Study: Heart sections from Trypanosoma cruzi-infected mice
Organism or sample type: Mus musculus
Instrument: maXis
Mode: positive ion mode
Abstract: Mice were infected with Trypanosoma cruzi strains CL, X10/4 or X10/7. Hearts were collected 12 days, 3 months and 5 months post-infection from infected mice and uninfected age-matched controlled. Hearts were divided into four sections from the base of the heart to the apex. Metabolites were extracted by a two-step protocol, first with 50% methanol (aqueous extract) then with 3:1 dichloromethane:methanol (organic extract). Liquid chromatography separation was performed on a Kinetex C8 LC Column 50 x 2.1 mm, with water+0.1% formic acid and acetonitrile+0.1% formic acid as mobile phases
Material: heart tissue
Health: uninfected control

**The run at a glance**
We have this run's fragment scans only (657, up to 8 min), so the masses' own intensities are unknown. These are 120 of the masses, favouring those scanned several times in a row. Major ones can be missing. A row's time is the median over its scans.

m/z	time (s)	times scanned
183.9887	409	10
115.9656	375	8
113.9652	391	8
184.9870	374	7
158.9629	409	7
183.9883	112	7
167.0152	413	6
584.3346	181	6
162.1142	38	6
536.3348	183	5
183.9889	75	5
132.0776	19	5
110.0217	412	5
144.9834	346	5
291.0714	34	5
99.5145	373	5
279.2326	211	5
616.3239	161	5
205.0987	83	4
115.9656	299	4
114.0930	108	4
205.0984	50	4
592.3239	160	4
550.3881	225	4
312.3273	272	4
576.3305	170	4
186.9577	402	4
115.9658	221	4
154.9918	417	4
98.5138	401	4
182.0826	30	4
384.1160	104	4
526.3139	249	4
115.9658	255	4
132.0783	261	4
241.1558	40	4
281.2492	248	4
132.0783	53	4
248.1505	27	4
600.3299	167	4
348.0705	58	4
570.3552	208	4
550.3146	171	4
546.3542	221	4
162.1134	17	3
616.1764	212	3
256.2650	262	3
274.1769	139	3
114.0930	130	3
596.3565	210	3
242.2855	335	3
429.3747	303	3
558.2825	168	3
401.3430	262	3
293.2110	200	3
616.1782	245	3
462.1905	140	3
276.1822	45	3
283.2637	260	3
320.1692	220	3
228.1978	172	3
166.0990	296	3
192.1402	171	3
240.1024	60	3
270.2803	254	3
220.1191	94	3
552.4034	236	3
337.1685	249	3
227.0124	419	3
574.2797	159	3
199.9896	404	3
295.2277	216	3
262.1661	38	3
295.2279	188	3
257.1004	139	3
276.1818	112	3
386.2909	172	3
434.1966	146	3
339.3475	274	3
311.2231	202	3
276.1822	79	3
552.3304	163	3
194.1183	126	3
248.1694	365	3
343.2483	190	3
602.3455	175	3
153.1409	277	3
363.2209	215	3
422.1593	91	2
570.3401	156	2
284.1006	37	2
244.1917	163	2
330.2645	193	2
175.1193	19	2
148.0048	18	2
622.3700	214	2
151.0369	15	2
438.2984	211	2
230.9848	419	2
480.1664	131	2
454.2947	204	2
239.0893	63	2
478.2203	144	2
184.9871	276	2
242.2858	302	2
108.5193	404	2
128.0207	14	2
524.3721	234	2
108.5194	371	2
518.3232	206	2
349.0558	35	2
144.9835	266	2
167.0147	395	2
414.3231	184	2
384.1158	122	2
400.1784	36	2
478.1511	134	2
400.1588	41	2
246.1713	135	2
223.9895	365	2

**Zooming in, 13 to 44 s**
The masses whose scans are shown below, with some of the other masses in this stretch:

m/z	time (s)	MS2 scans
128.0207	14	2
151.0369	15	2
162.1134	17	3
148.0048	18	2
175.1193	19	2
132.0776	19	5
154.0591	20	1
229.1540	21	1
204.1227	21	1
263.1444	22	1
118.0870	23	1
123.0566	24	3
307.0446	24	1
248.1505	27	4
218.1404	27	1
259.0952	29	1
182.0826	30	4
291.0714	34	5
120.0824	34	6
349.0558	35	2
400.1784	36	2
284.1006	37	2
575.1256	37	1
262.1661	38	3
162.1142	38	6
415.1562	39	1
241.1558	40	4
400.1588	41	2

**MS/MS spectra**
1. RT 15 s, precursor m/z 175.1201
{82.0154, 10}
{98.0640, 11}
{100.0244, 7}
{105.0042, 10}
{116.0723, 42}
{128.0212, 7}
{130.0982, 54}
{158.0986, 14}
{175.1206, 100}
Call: [M+H]+ of C6H14N4O2, probably Arginine, NC(N)=NCCCC(N)C(=O)O. This scan alone may not settle the call.
Chance of each structure for C6H14N4O2 [M+H]+: Arginine, NC(N)=NCCCC(N)C(=O)O: 74% | not listed: 26%
Peaks: 116.0723 C5H10NO2+ (CH5N3 lost) | 130.0982 C5H12N3O+ (CH3NO lost) | 175.1206 C6H15N4O2+ precursor

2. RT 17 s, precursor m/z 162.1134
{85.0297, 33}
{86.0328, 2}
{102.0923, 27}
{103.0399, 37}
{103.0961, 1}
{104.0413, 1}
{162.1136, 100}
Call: Composition C7H16NO3+; not identified further. Class: Organonitrogen compounds.
Peaks: 85.0297 C4H5O2+ | 102.0923 C5H12NO+ (C2H4O2 lost) | 103.0399 C4H7O3+ (C3H9N lost) | 162.1136 C7H16NO3+ precursor

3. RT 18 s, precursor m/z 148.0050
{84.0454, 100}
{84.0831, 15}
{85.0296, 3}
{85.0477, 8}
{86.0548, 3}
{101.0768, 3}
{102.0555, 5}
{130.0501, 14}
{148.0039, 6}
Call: [M+H-2H2O]+ of C4H9NO5S, probably Homocysteic acid, NC(CCS(=O)(=O)O)C(=O)O.
Chance of each structure for C4H9NO5S [M+H-2H2O]+: Homocysteic acid, NC(CCS(=O)(=O)O)C(=O)O: 88% | not listed: 12%
Peaks: 84.0454 C4H6NO+ (O2S lost)

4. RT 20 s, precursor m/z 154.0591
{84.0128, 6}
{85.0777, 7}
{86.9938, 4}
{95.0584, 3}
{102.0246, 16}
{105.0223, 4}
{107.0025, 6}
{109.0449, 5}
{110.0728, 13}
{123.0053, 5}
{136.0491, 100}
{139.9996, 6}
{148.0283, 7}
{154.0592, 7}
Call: Ion formula probably C4H9N3NaO2+.
Chance of each structure for C4H9N3O2 [M+Na]+: Creatine, CN(CC(=O)O)C(=N)N: 37% | triazinane-4-carboxylic acid, O=C(O)C1CCNNN1: 3% | not listed: 60%
Peaks: 85.0777 C4H9N2+ (NNaO2 lost) | 136.0491 C4H7N3NaO+ (H2O lost) | 154.0592 C4H9N3NaO2+ precursor

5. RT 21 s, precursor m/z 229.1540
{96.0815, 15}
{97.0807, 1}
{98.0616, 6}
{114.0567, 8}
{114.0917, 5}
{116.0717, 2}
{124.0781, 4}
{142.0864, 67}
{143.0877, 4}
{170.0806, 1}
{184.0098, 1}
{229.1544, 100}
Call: [M]+ of C11H21N2O3; best candidate, uncertain: Tmap, CC(C(=O)N1CCCC1C(=O)[O-])[N+](C)(C)C.
Chance of each structure: Tmap, CC(C(=O)N1CCCC1C(=O)[O-])[N+](C)(C)C as [M]+: 68% | C[N+](C)(C)CCC(=O)N1CCCC1C(=O)O as [M]+ (in silico): 3% | not listed: 29%
Peaks: 96.0815 C6H10N+ | 98.0616 C5H8NO+ | 114.0567 C5H8NO2+ | 114.0917 C6H12NO+ | 124.0781 C7H10NO+ | 142.0864 C7H12NO2+ (C4H9NO lost) | 229.1544 C11H21N2O3+ precursor

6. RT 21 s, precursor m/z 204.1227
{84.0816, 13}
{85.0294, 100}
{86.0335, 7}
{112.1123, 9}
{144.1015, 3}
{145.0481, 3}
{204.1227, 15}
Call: Composition C9H18NO4+; not identified further.
Peaks: 84.0816 C5H10N+ | 85.0294 C4H5O2+ | 112.1123 C7H14N+ (C2H4O4 lost) | 204.1227 C9H18NO4+ precursor

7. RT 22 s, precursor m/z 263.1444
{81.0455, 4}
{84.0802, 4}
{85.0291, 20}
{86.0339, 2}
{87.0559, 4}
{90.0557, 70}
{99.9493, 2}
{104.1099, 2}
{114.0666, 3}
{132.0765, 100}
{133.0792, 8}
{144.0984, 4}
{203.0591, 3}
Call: Composition C8H19N6O4+; not identified further. Class: Carboxylic acids and derivatives.
Peaks: 85.0291 C4H5O2+ | 90.0557 C3H8NO2+

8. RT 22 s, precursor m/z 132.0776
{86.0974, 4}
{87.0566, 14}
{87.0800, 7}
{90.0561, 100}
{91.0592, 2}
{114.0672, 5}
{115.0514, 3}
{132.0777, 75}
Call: [M+H]+ of C4H9N3O2; best candidate, uncertain: Creatine, CN(CC(=O)O)C(=N)N. This scan alone may not settle the call.
Chance of each structure for C4H9N3O2 [M+H]+: Creatine, CN(CC(=O)O)C(=N)N: 66% | not listed: 34%
Peaks: 87.0566 C3H7N2O+ (CH3NO lost) | 90.0561 C3H8NO2+ (CH2N2 lost) | 114.0672 C4H8N3O+ (H2O lost) | 132.0777 C4H10N3O2+ precursor

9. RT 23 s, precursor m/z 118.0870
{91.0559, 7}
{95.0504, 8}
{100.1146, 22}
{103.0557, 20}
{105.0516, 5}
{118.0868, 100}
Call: Ion formula probably C5H12NO2+. This scan alone may not settle the call.

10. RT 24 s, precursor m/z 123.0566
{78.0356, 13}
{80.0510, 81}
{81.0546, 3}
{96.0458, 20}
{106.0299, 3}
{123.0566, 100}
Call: [M+H]+ of C6H6N2O; best candidate, uncertain: Nicotinamide, NC(=O)c1cccnc1. This scan alone may not settle the call.
Chance of each structure for C6H6N2O [M+H]+: Nicotinamide, NC(=O)c1cccnc1: 52% | not listed: 48%
Peaks: 78.0356 C5H4N+ (CH3NO lost) | 80.0510 C5H6N+ (HNCO lost) | 96.0458 C5H6NO+ (HCN lost) | 123.0566 C6H7N2O+ precursor

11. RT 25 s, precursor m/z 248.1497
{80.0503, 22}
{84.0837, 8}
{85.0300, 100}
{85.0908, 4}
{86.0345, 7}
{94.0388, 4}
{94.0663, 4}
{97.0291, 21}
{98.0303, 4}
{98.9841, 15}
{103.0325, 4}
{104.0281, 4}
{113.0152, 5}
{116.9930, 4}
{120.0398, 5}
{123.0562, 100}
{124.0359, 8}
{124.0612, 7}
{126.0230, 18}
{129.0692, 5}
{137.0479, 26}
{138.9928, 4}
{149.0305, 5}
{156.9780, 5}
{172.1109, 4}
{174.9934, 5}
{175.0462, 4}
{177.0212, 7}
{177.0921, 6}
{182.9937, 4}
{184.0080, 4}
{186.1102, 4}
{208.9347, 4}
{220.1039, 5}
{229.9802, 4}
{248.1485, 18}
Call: Ion formula probably C11H22NO5+.

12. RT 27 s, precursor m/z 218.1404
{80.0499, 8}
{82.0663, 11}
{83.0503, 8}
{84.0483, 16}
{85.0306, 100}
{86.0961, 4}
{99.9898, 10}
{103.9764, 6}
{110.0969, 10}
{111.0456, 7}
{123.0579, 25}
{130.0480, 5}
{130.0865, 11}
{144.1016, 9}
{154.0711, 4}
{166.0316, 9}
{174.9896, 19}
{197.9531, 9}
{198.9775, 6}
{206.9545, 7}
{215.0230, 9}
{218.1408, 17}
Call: Ion formula probably C10H20NO4+. This scan alone may not settle the call.
Peaks: 80.0499 C5H6N+ | 82.0663 C5H8N+ | 83.0503 C5H7O+ | 85.0306 C4H5O2+ | 86.0961 C5H12N+ | 110.0969 C7H12N+ | 111.0456 C6H7O2+ | 130.0865 C6H12NO2+ (C4H8O2 lost) | 144.1016 C7H14NO2+ (C3H6O2 lost) | 218.1408 C10H20NO4+ precursor

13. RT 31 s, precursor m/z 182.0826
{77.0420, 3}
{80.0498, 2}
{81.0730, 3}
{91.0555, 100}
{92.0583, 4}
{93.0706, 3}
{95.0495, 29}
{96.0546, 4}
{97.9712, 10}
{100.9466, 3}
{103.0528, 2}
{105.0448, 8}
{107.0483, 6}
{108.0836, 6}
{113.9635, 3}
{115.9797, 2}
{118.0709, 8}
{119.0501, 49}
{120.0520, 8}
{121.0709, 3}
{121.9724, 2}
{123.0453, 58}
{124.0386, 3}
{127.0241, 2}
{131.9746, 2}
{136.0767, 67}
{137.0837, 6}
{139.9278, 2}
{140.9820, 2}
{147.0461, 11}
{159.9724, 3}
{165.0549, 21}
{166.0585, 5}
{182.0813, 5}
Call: [M+H]+ of C9H11NO3, probably Tyrosine, NC(Cc1ccc(O)cc1)C(=O)O. Class: Carboxylic acids and derivatives.
Chance of each structure for C9H11NO3 [M+H]+: Tyrosine, NC(Cc1ccc(O)cc1)C(=O)O: 89% | not listed: 11%
Peaks: 91.0555 C7H7+ benzyl/tropylium | 95.0495 C6H7O+ (C3H5NO2 lost) | 107.0483 C7H7O+ hydroxybenzyl | 108.0836 C7H10N+ (C2H2O3 lost) | 119.0501 C8H7O+ (CH5NO2 lost) | 123.0453 C7H7O2+ (C2H5NO lost) | 136.0767 C8H10NO+ tyrosine immonium | 147.0461 C9H7O2+ (H2O + NH3 lost) | 165.0549 C9H9O3+ (NH3 lost) | 182.0813 C9H12NO3+ precursor

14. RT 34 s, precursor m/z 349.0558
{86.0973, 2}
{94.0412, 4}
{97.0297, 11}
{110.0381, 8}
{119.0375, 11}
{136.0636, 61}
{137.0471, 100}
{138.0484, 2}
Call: [M+H]+ of C10H13N4O8P; best candidate, uncertain: Inosine-5'-monophosphate, O=c1nc[nH]c2c1ncn2C1OC(COP(=O)(O)O)C(O)C1O. Class: Purine nucleotides.
Chance of each structure for C10H13N4O8P [M+H]+: Inosine-5'-monophosphate, O=c1nc[nH]c2c1ncn2C1OC(COP(=O)(O)O)C(O)C1O: 66% | not listed: 34%
Peaks: 97.0297 C5H5O2+

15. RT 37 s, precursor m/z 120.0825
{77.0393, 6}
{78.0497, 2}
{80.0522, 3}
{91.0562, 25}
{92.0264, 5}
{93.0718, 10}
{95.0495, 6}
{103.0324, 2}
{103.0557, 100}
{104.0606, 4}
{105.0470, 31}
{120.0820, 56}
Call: Ion formula probably C8H10N+. This scan alone may not settle the call.
Peaks: 77.0393 C6H5+ (C2H5N lost) | 91.0562 C7H7+ (CH3N lost) | 93.0718 C7H9+ (HCN lost) | 103.0557 C8H7+ (NH3 lost) | 120.0820 C8H10N+ precursor

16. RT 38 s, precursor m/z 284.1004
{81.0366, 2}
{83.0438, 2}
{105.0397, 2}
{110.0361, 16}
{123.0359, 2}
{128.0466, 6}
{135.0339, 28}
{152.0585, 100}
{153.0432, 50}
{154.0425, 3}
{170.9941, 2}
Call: C10H14N5O5+; most likely C10H13N5O5 as [M+H]+. No structure assigned. Class: Purine nucleosides.
Chance of each structure for C10H13N5O5 [M+H]+: Guanosine, Nc1nc2c(ncn2C2OC(CO)C(O)C2O)c(=O)[nH]1: 42% | not listed: 58%
Peaks: 110.0361 C4H4N3O+ | 128.0466 C4H6N3O2+ | 152.0585 C5H6N5O+ | 153.0432 C5H5N4O2+

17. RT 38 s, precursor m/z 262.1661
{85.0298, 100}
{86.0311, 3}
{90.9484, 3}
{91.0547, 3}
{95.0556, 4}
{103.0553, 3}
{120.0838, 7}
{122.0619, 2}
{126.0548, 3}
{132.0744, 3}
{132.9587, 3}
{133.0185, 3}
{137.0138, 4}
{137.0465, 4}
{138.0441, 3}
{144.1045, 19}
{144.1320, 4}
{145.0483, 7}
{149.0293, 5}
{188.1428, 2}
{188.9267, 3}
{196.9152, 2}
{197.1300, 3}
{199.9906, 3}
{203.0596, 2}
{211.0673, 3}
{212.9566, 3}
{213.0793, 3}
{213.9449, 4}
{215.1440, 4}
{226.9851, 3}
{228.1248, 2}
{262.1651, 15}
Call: C12H24NO5+; most likely C12H23NO5 as [M+H]+. No structure assigned. This scan alone may not settle the call.
Peaks: 85.0298 C4H5O2+ | 120.0838 C8H10N+ | 144.1045 C7H14NO2+ | 262.1651 C12H24NO5+ precursor

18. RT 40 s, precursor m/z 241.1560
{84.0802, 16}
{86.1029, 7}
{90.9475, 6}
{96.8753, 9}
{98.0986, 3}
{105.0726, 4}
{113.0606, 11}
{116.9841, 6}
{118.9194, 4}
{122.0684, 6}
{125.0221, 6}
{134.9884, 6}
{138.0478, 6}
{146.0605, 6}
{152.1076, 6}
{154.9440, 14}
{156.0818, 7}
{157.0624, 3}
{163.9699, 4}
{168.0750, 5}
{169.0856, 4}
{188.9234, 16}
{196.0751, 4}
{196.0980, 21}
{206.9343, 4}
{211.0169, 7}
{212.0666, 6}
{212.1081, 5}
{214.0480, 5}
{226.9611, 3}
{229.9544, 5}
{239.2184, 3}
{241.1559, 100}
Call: Ion formula probably C12H21N2O3+. This scan alone may not settle the call.

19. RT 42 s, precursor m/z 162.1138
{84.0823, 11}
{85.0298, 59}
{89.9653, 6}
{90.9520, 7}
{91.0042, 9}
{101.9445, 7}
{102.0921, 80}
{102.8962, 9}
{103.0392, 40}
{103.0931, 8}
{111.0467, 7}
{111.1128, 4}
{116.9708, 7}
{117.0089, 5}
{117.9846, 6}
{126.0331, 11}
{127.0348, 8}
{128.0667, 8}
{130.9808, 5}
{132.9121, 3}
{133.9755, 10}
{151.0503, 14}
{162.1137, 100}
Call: Ion formula probably C7H16NO3+. This scan alone may not settle the call.
Peaks: 84.0823 C5H10N+ (C2H6O3 lost) | 85.0298 C4H5O2+ | 102.0921 C5H12NO+ (C2H4O2 lost) | 103.0392 C4H7O3+ (C3H9N lost) | 162.1137 C7H16NO3+ precursor

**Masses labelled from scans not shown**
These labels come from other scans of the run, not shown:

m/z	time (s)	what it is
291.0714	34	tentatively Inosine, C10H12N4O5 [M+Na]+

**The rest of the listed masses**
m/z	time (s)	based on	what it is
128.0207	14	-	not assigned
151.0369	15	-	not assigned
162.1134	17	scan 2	C7H16NO3+
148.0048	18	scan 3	likely Homocysteic acid, C4H9NO5S [M+H-2H2O]+
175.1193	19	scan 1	likely Arginine, C6H14N4O2 [M+H]+
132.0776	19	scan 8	tentatively Creatine, C4H9N3O2 [M+H]+
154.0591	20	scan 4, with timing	probably [M+Na]+ of the molecule that gives 132.0776 (tentatively Creatine)
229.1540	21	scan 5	tentatively Tmap, C11H21N2O3 [M]+
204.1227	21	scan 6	C9H18NO4+
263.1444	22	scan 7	C8H19N6O4+
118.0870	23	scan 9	tentatively C5H12NO2+
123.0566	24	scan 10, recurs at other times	tentatively Nicotinamide, C6H6N2O [M+H]+ (perhaps background, or a peak's tail)
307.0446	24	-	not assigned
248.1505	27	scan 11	tentatively C11H22NO5+
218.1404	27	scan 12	tentatively C10H20NO4+
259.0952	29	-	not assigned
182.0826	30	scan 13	likely Tyrosine, C9H11NO3 [M+H]+
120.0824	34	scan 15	tentatively C8H10N+
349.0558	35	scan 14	tentatively Inosine-5'-monophosphate, C10H13N4O8P [M+H]+
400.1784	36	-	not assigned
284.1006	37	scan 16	probably C10H13N5O5 [M+H]+
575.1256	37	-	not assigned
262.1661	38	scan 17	probably C12H23NO5 [M+H]+
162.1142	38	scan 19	tentatively C7H16NO3+
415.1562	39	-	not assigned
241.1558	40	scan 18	tentatively C12H21N2O3+
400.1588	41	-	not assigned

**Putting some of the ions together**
- At 19 s, 2 masses probably come from one molecule, tentatively Creatine (C4H9N3O2): 132.0776 [M+H]+ and 154.0591 [M+Na]+.